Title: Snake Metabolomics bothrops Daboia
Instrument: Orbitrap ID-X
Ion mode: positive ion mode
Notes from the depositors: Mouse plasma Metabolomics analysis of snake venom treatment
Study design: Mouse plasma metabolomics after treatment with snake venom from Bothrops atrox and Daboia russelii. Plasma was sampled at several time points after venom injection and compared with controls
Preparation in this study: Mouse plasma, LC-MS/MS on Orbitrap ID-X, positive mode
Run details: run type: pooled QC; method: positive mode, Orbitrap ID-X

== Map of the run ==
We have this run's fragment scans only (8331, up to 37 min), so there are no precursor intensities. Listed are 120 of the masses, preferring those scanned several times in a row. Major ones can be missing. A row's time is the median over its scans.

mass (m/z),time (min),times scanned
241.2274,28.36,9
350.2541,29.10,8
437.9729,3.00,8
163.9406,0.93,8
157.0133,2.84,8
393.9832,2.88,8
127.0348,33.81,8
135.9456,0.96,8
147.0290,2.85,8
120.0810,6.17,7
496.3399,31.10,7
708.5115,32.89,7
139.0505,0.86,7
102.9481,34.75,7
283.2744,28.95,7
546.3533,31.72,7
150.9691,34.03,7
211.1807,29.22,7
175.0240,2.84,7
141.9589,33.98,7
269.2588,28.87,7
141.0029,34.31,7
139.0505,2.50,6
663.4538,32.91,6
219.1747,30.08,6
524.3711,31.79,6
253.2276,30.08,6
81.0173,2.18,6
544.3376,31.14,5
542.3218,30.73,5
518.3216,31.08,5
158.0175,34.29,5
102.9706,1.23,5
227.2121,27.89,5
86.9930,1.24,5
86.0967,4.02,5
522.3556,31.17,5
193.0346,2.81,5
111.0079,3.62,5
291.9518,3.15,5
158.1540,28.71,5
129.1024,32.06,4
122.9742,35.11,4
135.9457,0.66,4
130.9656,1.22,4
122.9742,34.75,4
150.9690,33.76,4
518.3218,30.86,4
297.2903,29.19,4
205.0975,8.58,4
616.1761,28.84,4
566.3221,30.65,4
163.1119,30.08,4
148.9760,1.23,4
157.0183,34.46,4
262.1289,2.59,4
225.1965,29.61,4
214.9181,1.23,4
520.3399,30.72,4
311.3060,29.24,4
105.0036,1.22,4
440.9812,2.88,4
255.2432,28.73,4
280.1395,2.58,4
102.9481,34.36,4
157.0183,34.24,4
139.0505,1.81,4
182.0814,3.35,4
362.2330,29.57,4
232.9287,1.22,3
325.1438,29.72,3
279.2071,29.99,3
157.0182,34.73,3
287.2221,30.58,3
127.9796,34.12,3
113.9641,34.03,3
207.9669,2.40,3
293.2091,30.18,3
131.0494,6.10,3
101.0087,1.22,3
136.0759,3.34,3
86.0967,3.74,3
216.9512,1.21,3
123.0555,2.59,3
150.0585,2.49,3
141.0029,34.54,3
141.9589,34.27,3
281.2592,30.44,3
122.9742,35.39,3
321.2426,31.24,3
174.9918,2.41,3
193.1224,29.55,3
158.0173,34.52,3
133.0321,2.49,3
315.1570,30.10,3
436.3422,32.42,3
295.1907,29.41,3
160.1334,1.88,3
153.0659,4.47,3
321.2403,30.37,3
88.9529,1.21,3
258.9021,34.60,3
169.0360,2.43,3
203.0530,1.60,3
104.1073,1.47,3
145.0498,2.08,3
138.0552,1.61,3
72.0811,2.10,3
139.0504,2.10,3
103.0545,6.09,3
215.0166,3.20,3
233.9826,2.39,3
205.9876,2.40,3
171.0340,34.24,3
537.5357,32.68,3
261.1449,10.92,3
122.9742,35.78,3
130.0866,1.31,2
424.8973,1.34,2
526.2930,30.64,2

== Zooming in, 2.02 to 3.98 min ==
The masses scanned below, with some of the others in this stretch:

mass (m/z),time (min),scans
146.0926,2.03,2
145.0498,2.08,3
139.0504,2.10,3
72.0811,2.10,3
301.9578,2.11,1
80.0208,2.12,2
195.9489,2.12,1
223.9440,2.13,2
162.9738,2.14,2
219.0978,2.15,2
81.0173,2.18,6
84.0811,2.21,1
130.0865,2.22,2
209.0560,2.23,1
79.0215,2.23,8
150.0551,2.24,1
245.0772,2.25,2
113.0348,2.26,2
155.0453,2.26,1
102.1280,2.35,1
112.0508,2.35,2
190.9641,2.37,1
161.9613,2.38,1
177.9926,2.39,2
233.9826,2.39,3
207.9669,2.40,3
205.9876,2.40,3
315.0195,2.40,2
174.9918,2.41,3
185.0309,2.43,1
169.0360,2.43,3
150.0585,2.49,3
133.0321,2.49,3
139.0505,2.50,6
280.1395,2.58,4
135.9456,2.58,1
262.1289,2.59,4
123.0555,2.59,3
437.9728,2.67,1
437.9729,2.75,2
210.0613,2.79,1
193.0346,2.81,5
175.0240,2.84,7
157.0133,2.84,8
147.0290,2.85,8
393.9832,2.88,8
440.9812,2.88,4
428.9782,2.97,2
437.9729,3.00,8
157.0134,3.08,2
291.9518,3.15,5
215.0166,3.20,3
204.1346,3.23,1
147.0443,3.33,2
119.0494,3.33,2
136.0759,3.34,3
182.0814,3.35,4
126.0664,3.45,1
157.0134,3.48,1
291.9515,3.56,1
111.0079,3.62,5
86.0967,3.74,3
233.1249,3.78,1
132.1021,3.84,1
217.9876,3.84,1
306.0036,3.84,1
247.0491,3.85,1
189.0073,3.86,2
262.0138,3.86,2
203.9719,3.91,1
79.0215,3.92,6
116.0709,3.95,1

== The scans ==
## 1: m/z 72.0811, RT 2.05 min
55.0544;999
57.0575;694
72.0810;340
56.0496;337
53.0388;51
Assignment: Composition C4H10N+; not identified further.
Peak assignments:
  m/z 72.0810 C4H10N+ (precursor)
  m/z 56.0496 C3H6N+ loss of CH4
  m/z 55.0544 C4H7+ loss of NH3

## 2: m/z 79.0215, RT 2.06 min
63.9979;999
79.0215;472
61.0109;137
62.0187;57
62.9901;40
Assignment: C2H6OS, seen as [M+H]+; assigned to Dimethyl sulfoxide, C[S+](C)[O-].
Chance of each structure for C2H6OS [M+H]+:
  Dimethyl sulfoxide, C[S+](C)[O-] (0.90)
  other (0.10)
Peak assignments:
  m/z 79.0215 C2H7OS+ (precursor)
  m/z 61.0109 C2H5S+ loss of H2O

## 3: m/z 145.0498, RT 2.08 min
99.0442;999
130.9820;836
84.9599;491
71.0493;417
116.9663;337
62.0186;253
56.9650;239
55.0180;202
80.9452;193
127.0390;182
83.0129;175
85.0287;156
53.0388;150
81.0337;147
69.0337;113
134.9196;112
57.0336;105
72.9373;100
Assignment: Composition C6H9O4+; not identified further.
Peak assignments:
  m/z 127.0390 C6H7O3+ loss of H2O
  m/z 99.0442 C5H7O2+ loss of CH2O2
  m/z 85.0287 C4H5O2+ loss of C2H4O2
  m/z 83.0129 C4H3O2+ loss of C2H6O2
  m/z 81.0337 C5H5O+ loss of CH2O2 + H2O
  m/z 71.0493 C4H7O+ loss of C2H2O3
  m/z 69.0337 C4H5O+ loss of C2H4O3
  m/z 57.0336 C3H5O+ loss of C3H4O3
  m/z 55.0180 C3H3O+ loss of C3H6O3
  m/z 53.0388 C4H5+ loss of C2H4O4

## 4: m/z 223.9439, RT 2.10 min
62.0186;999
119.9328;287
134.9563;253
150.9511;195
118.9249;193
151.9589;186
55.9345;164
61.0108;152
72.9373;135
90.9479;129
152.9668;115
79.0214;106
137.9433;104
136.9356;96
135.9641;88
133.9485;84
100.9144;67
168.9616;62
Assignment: Reads as inorganic or metal-containing ion.

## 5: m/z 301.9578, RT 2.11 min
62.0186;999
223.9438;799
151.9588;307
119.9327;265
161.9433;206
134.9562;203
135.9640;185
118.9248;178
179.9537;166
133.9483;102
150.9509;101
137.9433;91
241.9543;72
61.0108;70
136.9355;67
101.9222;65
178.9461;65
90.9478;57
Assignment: Reads as inorganic or metal-containing ion.

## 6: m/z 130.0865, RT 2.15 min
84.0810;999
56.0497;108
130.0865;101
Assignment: C6H12NO2+; most likely C6H11NO2 as [M+H]+. No structure assigned. Likely class: Carboxylic acids and derivatives.
Chance of each structure:
  Pipecolic acid, O=C(O)C1CCCCN1 as [M+H]+ (0.32)
  2-(aziridin-1-yl)butanoic acid, CCC(C(=O)O)N1CC1 as [M+H]+ (0.06)
  2-amino-6-hydroxyhexanoic acid, NC(CCCCO)C(=O)O as [M+H-H2O]+ (0.05)
  other (0.57)
Peak assignments:
  m/z 130.0865 C6H12NO2+ (precursor)
  m/z 84.0810 C5H10N+ loss of CH2O2
  m/z 56.0497 C3H6N+ loss of C3H6O2

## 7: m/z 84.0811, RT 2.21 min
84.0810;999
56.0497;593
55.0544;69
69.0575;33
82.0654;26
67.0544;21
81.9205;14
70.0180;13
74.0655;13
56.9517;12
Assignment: Composition C5H10N+; not identified further.
Chance of each structure:
  Prolinol, OCC1CCCN1 as [M+H-H2O]+ (0.14)
  piperidin-3-ol, OC1CCCNC1 as [M+H-H2O]+ (0.10)
  Tetrahydropyridine, C1=CNCCC1 as [M+H]+ (0.05)
  other (0.71)
Peak assignments:
  m/z 84.0810 C5H10N+ (precursor)
  m/z 56.0497 C3H6N+ loss of C2H4
  m/z 55.0544 C4H7+ loss of CH3N

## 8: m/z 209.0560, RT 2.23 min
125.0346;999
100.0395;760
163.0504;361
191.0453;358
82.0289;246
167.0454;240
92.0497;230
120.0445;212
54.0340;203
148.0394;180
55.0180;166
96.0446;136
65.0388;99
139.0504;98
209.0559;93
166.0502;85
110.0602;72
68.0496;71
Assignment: Composition C9H9N2O4+; not identified further.
Peak assignments:
  m/z 209.0559 C9H9N2O4+ (precursor)
  m/z 191.0453 C9H7N2O3+ loss of H2O
  m/z 167.0454 C7H7N2O3+ loss of C2H2O
  m/z 166.0502 C8H8NO3+ loss of HNCO
  m/z 163.0504 C8H7N2O2+ loss of CH2O2
  m/z 148.0394 C8H6NO2+ loss of CH3NO2
  m/z 139.0504 C6H7N2O2+ loss of C3H2O2
  m/z 125.0346 C5H5N2O2+ loss of C4H4O2
  m/z 120.0445 C7H6NO+ loss of C2H3NO3
  m/z 110.0602 C6H8NO+ loss of C3HNO3
  m/z 100.0395 C4H6NO2+
  m/z 96.0446 C5H6NO+
  m/z 92.0497 C6H6N+
  m/z 82.0289 C4H4NO+
  m/z 68.0496 C4H6N+
  m/z 65.0388 C5H5+
  m/z 55.0180 C3H3O+
  m/z 54.0340 C3H4N+

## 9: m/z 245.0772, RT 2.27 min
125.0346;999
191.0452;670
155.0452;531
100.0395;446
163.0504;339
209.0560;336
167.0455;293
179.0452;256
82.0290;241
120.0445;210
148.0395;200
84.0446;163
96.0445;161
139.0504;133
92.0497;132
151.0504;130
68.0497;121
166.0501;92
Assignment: [M+H]+ of C9H12N2O6. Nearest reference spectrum Pseudouridine, OCC1OC(c2cnc(O)nc2O)C(O)C1O; the fit is partial, so an isomer is as likely. Compound class: Nucleosides, nucleotides, and analogues > Nucleoside and nucleotide analogues.
Peak assignments:
  m/z 191.0452 C9H7N2O3+ loss of 3 H2O
  m/z 179.0452 C8H7N2O3+
  m/z 167.0455 C7H7N2O3+ loss of C2H6O3
  m/z 166.0501 C8H8NO3+ loss of CH5NO3
  m/z 163.0504 C8H7N2O2+
  m/z 155.0452 C6H7N2O3+ loss of C3H6O3
  m/z 151.0504 C7H7N2O2+ loss of C2H6O4
  m/z 148.0395 C8H6NO2+
  m/z 139.0504 C6H7N2O2+
  m/z 125.0346 C5H5N2O2+
  m/z 120.0445 C7H6NO+
  m/z 96.0445 C5H6NO+
  m/z 92.0497 C6H6N+
  m/z 84.0446 C4H6NO+
  m/z 82.0290 C4H4NO+
  m/z 68.0497 C4H6N+

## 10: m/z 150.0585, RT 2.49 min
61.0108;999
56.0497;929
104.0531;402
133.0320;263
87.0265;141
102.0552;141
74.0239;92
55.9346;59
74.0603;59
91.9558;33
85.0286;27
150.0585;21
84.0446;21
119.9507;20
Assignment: Putatively Methionine (C5H11NO2S, [M+H]+): CSCCC(N)C(=O)O. (Organic acids and derivatives > Carboxylic acids and derivatives).
Peak assignments:
  m/z 150.0585 C5H12NO2S+ (precursor)
  m/z 133.0320 C5H9O2S+ loss of NH3
  m/z 104.0531 C4H10NS+ loss of CH2O2
  m/z 102.0552 C4H8NO2+ loss of CH4S
  m/z 87.0265 C4H7S+ loss of CH5NO2
  m/z 85.0286 C4H5O2+
  m/z 84.0446 C4H6NO+
  m/z 74.0603 C3H8NO+ loss of C2H4OS
  m/z 74.0239 C2H4NO2+ loss of C3H8S
  m/z 61.0108 C2H5S+ loss of C3H7NO2
  m/z 56.0497 C3H6N+ loss of C2H6O2S

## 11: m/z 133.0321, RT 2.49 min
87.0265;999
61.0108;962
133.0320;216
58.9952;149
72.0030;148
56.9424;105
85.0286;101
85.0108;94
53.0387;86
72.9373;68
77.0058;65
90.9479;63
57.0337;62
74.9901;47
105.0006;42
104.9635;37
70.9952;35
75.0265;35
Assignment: Comes out with scan 10, and the two masses fit one molecule, C5H11NO2S, as [M+H]+ there and [M+H-NH3]+ here. The ion is then C5H9O2S+.
Chance of each structure for C5H8O2S [M+H]+:
  3-methylsulfanyloxolan-2-one, CSC1CCOC1=O (0.42)
  other (0.58)
Peak assignments:
  m/z 133.0320 C5H9O2S+ (precursor)
  m/z 105.0006 C3H5O2S+ loss of C2H4
  m/z 87.0265 C4H7S+ loss of CH2O2
  m/z 85.0286 C4H5O2+ loss of CH4S
  m/z 85.0108 C4H5S+ loss of CH4O2
  m/z 77.0058 C2H5OS+ loss of C3H4O
  m/z 74.9901 C2H3OS+ loss of C3H6O
  m/z 61.0108 C2H5S+ loss of C3H4O2
  m/z 58.9952 C2H3S+ loss of C3H6O2
  m/z 57.0337 C3H5O+ loss of C2H4OS
  m/z 53.0387 C4H5+ loss of CH4O2S

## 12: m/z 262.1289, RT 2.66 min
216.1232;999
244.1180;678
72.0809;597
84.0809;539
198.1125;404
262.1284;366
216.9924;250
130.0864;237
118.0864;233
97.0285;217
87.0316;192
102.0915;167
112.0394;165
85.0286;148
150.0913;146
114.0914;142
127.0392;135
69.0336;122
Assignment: Composition C11H20NO6+; not identified further.
Peak assignments:
  m/z 262.1284 C11H20NO6+ (precursor)
  m/z 244.1180 C11H18NO5+ loss of H2O
  m/z 216.1232 C10H18NO4+ loss of CH2O2
  m/z 198.1125 C10H16NO3+ loss of CH2O2 + H2O
  m/z 150.0913 C9H12NO+
  m/z 130.0864 C6H12NO2+
  m/z 127.0392 C6H7O3+
  m/z 118.0864 C5H12NO2+
  m/z 114.0914 C6H12NO+
  m/z 112.0394 C5H6NO2+
  m/z 102.0915 C5H12NO+
  m/z 97.0285 C5H5O2+
  m/z 85.0286 C4H5O2+
  m/z 84.0809 C5H10N+
  m/z 72.0809 C4H10N+
  m/z 69.0336 C4H5O+

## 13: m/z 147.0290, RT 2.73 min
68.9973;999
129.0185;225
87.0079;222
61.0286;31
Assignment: Composition C5H7O5+; not identified further. May be an in-source fragment.
Peak assignments:
  m/z 129.0185 C5H5O4+ loss of H2O
  m/z 87.0079 C3H3O3+ loss of C2H4O2
  m/z 68.9973 C3HO2+ loss of C2H6O3

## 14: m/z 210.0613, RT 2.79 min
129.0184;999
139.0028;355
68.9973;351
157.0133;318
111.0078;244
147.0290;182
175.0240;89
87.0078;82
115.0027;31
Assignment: Neutral formula C6H8O7 ([M+NH4]+); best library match Citric acid, SMILES O=C(O)CC(O)(CC(=O)O)C(=O)O. (Organic acids and derivatives > Carboxylic acids and derivatives).
Peak assignments:
  m/z 175.0240 C6H7O6+ loss of H2O + NH3
  m/z 157.0133 C6H5O5+ loss of 2 H2O + NH3
  m/z 147.0290 C5H7O5+ loss of CH5NO2
  m/z 129.0184 C5H5O4+
  m/z 115.0027 C4H3O4+
  m/z 111.0078 C5H3O3+
  m/z 87.0078 C3H3O3+
  m/z 68.9973 C3HO2+

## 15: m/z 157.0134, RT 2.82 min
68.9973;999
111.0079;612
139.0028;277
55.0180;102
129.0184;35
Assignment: Elutes with scan 14, and together they fit one molecule, C6H8O7, as [M+NH4]+ there and [M+H-2H2O]+ here. So this ion is probably C6H5O5+.
Peak assignments:
  m/z 111.0079 C5H3O3+ loss of CH2O2
  m/z 68.9973 C3HO2+ loss of C3H4O3
  m/z 55.0180 C3H3O+

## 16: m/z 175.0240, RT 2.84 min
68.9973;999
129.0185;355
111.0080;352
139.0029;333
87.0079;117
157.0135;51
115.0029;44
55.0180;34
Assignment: Elutes with scan 14, and the two masses fit one molecule, C6H8O7, as [M+NH4]+ there and [M+H-H2O]+ here. That would make the ion C6H7O6+.
Peak assignments:
  m/z 157.0135 C6H5O5+ loss of H2O
  m/z 129.0185 C5H5O4+ loss of CH2O2
  m/z 115.0029 C4H3O4+ loss of C2H4O2
  m/z 111.0080 C5H3O3+ loss of CH2O2 + H2O
  m/z 87.0079 C3H3O3+ loss of C3H4O3
  m/z 68.9973 C3HO2+

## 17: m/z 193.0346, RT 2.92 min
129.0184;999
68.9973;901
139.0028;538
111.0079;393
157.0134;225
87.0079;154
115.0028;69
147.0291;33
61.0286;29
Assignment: Elutes with scan 14, and together they fit one molecule, C6H8O7, as [M+NH4]+ there and [M+H]+ here. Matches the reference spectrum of Citric acid. Formula C6H8O7, ion [M+H]+, structure O=C(O)CC(O)(CC(=O)O)C(=O)O.
Peak assignments:
  m/z 157.0134 C6H5O5+ loss of 2 H2O
  m/z 129.0184 C5H5O4+ loss of CH2O2 + H2O
  m/z 115.0028 C4H3O4+ loss of C2H6O3
  m/z 111.0079 C5H3O3+
  m/z 87.0079 C3H3O3+
  m/z 68.9973 C3HO2+

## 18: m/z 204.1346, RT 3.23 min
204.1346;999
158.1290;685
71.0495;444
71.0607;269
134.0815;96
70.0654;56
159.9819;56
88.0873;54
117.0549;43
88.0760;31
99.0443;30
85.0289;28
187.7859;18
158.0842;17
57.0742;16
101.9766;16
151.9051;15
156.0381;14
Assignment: C8H18N3O3+; most likely C8H17N3O3 as [M+H]+. No structure assigned.
Chance of each structure for C8H17N3O3 [M+H]+:
  CN=C(NC)NCCCC(O)C(=O)O (in silico) (0.22)
  other (0.78)
Peak assignments:
  m/z 204.1346 C8H18N3O3+ (precursor)
  m/z 158.1290 C7H16N3O+ loss of CH2O2
  m/z 134.0815 C5H12NO3+ loss of C3H6N2
  m/z 117.0549 C5H9O3+ loss of C3H9N3
  m/z 99.0443 C5H7O2+
  m/z 88.0873 C3H10N3+
  m/z 88.0760 C4H10NO+
  m/z 85.0289 C4H5O2+
  m/z 71.0607 C3H7N2+
  m/z 71.0495 C4H7O+
  m/z 70.0654 C4H8N+

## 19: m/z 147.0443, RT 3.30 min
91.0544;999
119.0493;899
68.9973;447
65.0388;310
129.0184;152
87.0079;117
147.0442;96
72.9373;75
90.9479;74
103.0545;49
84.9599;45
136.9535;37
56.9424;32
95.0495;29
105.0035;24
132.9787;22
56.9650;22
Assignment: Composition C9H7O2+; not identified further. May be an in-source fragment.
Peak assignments:
  m/z 147.0442 C9H7O2+ (precursor)
  m/z 119.0493 C8H7O+ loss of CO
  m/z 103.0545 C8H7+ loss of CO2
  m/z 91.0544 C7H7+ loss of C2O2
  m/z 68.9973 C3HO2+ loss of C6H6
  m/z 65.0388 C5H5+ loss of C4H2O2

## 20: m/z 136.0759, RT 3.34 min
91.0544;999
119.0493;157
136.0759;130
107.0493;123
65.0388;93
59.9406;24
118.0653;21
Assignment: Composition C8H10NO+; not identified further. Likely class: Phenols. May be an in-source fragment.
Peak assignments:
  m/z 136.0759 C8H10NO+ (precursor)
  m/z 119.0493 C8H7O+ loss of NH3
  m/z 107.0493 C7H7O+ loss of CH3N
  m/z 91.0544 C7H7+ loss of CH3NO
  m/z 65.0388 C5H5+ loss of C3H5NO

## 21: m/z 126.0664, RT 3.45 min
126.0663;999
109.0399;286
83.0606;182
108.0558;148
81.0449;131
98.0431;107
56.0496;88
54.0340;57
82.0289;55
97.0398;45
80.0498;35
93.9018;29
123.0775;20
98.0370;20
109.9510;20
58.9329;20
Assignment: [M+H]+ of 5-methylcytosine (C5H7N3O); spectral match. Cc1cnc(=O)[nH]c1N. (Organoheterocyclic compounds > Diazines).
Peak assignments:
  m/z 126.0663 C5H8N3O+ (precursor)
  m/z 109.0399 C5H5N2O+ loss of NH3
  m/z 108.0558 C5H6N3+ loss of H2O
  m/z 83.0606 C4H7N2+ loss of HNCO
  m/z 82.0289 C4H4NO+ loss of CH4N2
  m/z 81.0449 C4H5N2+ loss of CH3NO
  m/z 56.0496 C3H6N+ loss of C2H2N2O
  m/z 54.0340 C3H4N+ loss of C2H4N2O

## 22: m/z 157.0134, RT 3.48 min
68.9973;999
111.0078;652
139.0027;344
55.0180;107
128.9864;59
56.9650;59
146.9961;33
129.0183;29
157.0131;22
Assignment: Composition C6H5O5+; not identified further.
Peak assignments:
  m/z 157.0131 C6H5O5+ (precursor)
  m/z 111.0078 C5H3O3+ loss of CH2O2
  m/z 68.9973 C3HO2+ loss of C3H4O3
  m/z 55.0180 C3H3O+

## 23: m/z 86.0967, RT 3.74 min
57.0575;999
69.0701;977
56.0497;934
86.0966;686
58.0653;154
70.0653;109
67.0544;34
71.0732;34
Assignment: Composition C5H12N+; not identified further.
Peak assignments:
  m/z 86.0966 C5H12N+ (precursor)
  m/z 70.0653 C4H8N+ loss of CH4
  m/z 69.0701 C5H9+ loss of NH3
  m/z 58.0653 C3H8N+ loss of C2H4
  m/z 56.0497 C3H6N+ loss of C2H6

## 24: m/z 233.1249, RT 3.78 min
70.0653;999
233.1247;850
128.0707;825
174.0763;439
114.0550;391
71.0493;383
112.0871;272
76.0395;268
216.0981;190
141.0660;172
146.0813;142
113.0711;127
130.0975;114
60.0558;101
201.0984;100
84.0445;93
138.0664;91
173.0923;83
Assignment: C8H17N4O4+; most likely C8H16N4O4 as [M+H]+. No structure assigned. Likely class: Carboxylic acids and derivatives.
Chance of each structure for C8H16N4O4 [M+H]+:
  COC(=O)NC(CCCN=C(N)N)C(=O)O (0.39)
  other (0.61)
Peak assignments:
  m/z 233.1247 C8H17N4O4+ (precursor)
  m/z 216.0981 C8H14N3O4+ loss of NH3
  m/z 201.0984 C7H13N4O3+ loss of CH4O
  m/z 174.0763 C7H12NO4+ loss of CH5N3
  m/z 173.0923 C7H13N2O3+ loss of CH4N2O
  m/z 146.0813 C6H12NO3+ loss of C2H5N3O
  m/z 141.0660 C6H9N2O2+ loss of C2H8N2O2
  m/z 138.0664 C6H8N3O+
  m/z 130.0975 C5H12N3O+
  m/z 128.0707 C6H10NO2+
  m/z 114.0550 C5H8NO2+
  m/z 113.0711 C5H9N2O+
  m/z 112.0871 C5H10N3+
  m/z 84.0445 C4H6NO+
  m/z 76.0395 C2H6NO2+
  m/z 71.0493 C4H7O+
  m/z 70.0653 C4H8N+

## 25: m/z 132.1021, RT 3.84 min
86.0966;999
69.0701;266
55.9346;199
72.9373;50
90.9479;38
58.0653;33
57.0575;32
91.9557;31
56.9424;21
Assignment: [M+H]+ of C6H13NO2; a weak lead is Isoleucine, CCC(C)C(N)C(=O)O or something close to it. Likely class: Carboxylic acids and derivatives.
Peak assignments:
  m/z 86.0966 C5H12N+ loss of CH2O2
  m/z 69.0701 C5H9+ loss of CH5NO2

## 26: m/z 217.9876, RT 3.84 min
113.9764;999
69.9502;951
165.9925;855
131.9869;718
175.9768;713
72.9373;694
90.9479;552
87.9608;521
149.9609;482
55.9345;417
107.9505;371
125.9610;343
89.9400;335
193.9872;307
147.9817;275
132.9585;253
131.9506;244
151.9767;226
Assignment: Reads as inorganic or metal-containing ion.

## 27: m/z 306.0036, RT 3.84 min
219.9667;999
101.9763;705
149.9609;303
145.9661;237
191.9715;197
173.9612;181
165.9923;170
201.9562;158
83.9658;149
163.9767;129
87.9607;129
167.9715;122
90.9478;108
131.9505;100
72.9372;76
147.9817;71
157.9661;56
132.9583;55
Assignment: Reads as inorganic or metal-containing ion.

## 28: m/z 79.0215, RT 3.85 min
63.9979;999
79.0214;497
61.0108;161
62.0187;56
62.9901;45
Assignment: C2H6OS, seen as [M+H]+; assigned to Dimethyl sulfoxide, C[S+](C)[O-].
Chance of each structure for C2H6OS [M+H]+:
  Dimethyl sulfoxide, C[S+](C)[O-] (0.90)
  other (0.10)
Peak assignments:
  m/z 79.0214 C2H7OS+ (precursor)
  m/z 62.9901 CH3OS+ loss of CH4
  m/z 61.0108 C2H5S+ loss of H2O

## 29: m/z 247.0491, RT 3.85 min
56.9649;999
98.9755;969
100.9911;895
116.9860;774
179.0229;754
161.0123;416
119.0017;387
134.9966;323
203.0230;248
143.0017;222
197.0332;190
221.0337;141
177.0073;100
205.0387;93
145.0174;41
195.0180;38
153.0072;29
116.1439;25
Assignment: Likely calcium adduct ion: CaC8H15O6+.

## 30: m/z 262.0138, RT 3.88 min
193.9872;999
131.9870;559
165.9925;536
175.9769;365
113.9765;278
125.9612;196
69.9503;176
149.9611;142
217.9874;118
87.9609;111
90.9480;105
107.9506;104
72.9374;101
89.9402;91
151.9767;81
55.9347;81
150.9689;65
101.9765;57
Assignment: Reads as inorganic or metal-containing ion.

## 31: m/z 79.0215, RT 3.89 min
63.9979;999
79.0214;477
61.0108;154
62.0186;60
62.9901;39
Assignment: C2H6OS, seen as [M+H]+; assigned to Dimethyl sulfoxide, C[S+](C)[O-].
Chance of each structure for C2H6OS [M+H]+:
  Dimethyl sulfoxide, C[S+](C)[O-] (0.90)
  other (0.10)
Peak assignments:
  m/z 79.0214 C2H7OS+ (precursor)
  m/z 61.0108 C2H5S+ loss of H2O

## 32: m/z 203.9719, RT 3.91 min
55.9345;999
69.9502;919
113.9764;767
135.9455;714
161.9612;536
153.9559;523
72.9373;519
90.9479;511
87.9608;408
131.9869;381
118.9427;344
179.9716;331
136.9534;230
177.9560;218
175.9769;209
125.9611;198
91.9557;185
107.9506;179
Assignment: Reads as inorganic or metal-containing ion.

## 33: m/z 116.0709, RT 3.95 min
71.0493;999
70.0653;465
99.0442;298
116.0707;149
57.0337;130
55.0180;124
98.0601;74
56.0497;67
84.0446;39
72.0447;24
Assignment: Composition C5H10NO2+; not identified further.
Peak assignments:
  m/z 116.0707 C5H10NO2+ (precursor)
  m/z 99.0442 C5H7O2+ loss of NH3
  m/z 98.0601 C5H8NO+ loss of H2O
  m/z 71.0493 C4H7O+ loss of CH3NO
  m/z 70.0653 C4H8N+ loss of CH2O2
  m/z 57.0337 C3H5O+ loss of C2H5NO
  m/z 56.0497 C3H6N+ loss of C2H4O2
  m/z 55.0180 C3H3O+ loss of C2H7NO

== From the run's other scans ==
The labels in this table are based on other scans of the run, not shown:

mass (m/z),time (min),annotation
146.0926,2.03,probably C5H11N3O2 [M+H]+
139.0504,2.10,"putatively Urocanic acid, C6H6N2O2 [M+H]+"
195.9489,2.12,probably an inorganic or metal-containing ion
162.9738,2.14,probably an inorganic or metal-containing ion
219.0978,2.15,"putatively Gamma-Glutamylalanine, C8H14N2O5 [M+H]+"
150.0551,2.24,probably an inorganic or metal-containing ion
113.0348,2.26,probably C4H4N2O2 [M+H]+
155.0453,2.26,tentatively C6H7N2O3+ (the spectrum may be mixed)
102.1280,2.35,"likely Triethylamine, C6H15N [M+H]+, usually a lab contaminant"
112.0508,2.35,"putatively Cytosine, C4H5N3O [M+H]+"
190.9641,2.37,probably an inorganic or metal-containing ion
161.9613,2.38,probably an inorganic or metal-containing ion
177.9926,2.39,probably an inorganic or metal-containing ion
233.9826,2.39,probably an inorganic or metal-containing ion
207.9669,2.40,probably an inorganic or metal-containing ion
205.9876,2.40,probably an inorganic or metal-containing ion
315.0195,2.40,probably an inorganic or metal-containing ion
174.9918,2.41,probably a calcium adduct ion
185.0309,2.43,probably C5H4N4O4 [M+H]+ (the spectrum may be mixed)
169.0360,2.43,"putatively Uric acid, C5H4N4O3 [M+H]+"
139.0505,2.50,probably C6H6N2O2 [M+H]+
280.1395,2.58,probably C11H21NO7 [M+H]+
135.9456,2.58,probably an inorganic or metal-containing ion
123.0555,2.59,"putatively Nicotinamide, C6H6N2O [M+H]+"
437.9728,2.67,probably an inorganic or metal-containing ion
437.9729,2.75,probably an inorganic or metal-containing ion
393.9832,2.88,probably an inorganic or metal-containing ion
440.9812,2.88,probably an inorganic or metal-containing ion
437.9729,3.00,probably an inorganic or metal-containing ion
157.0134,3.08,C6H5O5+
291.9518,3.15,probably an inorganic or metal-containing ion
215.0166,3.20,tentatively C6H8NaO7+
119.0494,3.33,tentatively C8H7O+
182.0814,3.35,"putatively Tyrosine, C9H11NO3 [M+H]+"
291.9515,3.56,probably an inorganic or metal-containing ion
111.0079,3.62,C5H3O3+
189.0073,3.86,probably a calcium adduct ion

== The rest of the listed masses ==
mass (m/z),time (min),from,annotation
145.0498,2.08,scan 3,C6H9O4+
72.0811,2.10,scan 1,C4H10N+
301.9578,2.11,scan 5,probably an inorganic or metal-containing ion
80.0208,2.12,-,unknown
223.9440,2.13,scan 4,probably an inorganic or metal-containing ion
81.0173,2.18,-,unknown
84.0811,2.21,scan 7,C5H10N+
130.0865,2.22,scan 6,probably C6H11NO2 [M+H]+
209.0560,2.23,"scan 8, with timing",probably [M+H-2H2O]+ of the molecule that gives 245.0772 (tentatively Pseudouridine or an isomer)
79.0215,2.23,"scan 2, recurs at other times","Dimethyl sulfoxide, C2H6OS [M+H]+, usually a lab contaminant (perhaps background, or a peak's tail)"
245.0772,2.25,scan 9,"tentatively Pseudouridine or an isomer, C9H12N2O6 [M+H]+"
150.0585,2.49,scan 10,"putatively Methionine, C5H11NO2S [M+H]+"
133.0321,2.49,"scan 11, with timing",probably [M+H-NH3]+ of the molecule that gives 150.0585 (putatively Methionine)
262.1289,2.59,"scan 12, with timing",probably [M+H-H2O]+ of the molecule that gives 280.1395 (C11H21NO7)
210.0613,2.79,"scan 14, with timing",probably [M+NH4]+ of the molecule that gives 193.0346 (putatively Citric acid)
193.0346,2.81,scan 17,"putatively Citric acid, C6H8O7 [M+H]+"
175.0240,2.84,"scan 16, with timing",probably [M+H-H2O]+ of the molecule that gives 193.0346 (putatively Citric acid)
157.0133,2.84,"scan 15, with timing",probably [M+H-2H2O]+ of the molecule that gives 193.0346 (putatively Citric acid)
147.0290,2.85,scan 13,C5H7O5+
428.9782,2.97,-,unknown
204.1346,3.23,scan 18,probably C8H17N3O3 [M+H]+
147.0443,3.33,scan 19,C9H7O2+
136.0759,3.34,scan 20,C8H10NO+
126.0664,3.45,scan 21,"putatively 5-methylcytosine, C5H7N3O [M+H]+"
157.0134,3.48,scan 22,C6H5O5+
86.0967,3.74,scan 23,C5H12N+
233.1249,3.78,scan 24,probably C8H16N4O4 [M+H]+
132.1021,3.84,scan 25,"tentatively Isoleucine or an isomer, C6H13NO2 [M+H]+"
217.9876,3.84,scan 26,probably an inorganic or metal-containing ion
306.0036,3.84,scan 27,probably an inorganic or metal-containing ion
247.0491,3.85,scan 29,probably a calcium adduct ion
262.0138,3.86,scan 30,probably an inorganic or metal-containing ion
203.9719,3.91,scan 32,probably an inorganic or metal-containing ion
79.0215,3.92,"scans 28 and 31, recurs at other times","Dimethyl sulfoxide, C2H6OS [M+H]+, usually a lab contaminant (perhaps background, or a peak's tail)"
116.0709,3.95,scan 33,C5H10NO2+

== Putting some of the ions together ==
- At 2.25 min, 2 masses probably come from one molecule, tentatively Pseudouridine or an isomer (C9H12N2O6): 245.0772 [M+H]+ and 209.0560 [M+H-2H2O]+.
- At 2.49 min, 2 masses probably come from one molecule, putatively Methionine (C5H11NO2S): 150.0585 [M+H]+ and 133.0321 [M+H-NH3]+.
- At 2.58 min, 2 masses probably come from one molecule, C11H21NO7: 280.1395 [M+H]+ and 262.1289 [M+H-H2O]+.
- At 2.81 min, 4 masses probably come from one molecule, putatively Citric acid (C6H8O7): 193.0346 [M+H]+, 210.0613 [M+NH4]+, 175.0240 [M+H-H2O]+ and 157.0133 [M+H-2H2O]+.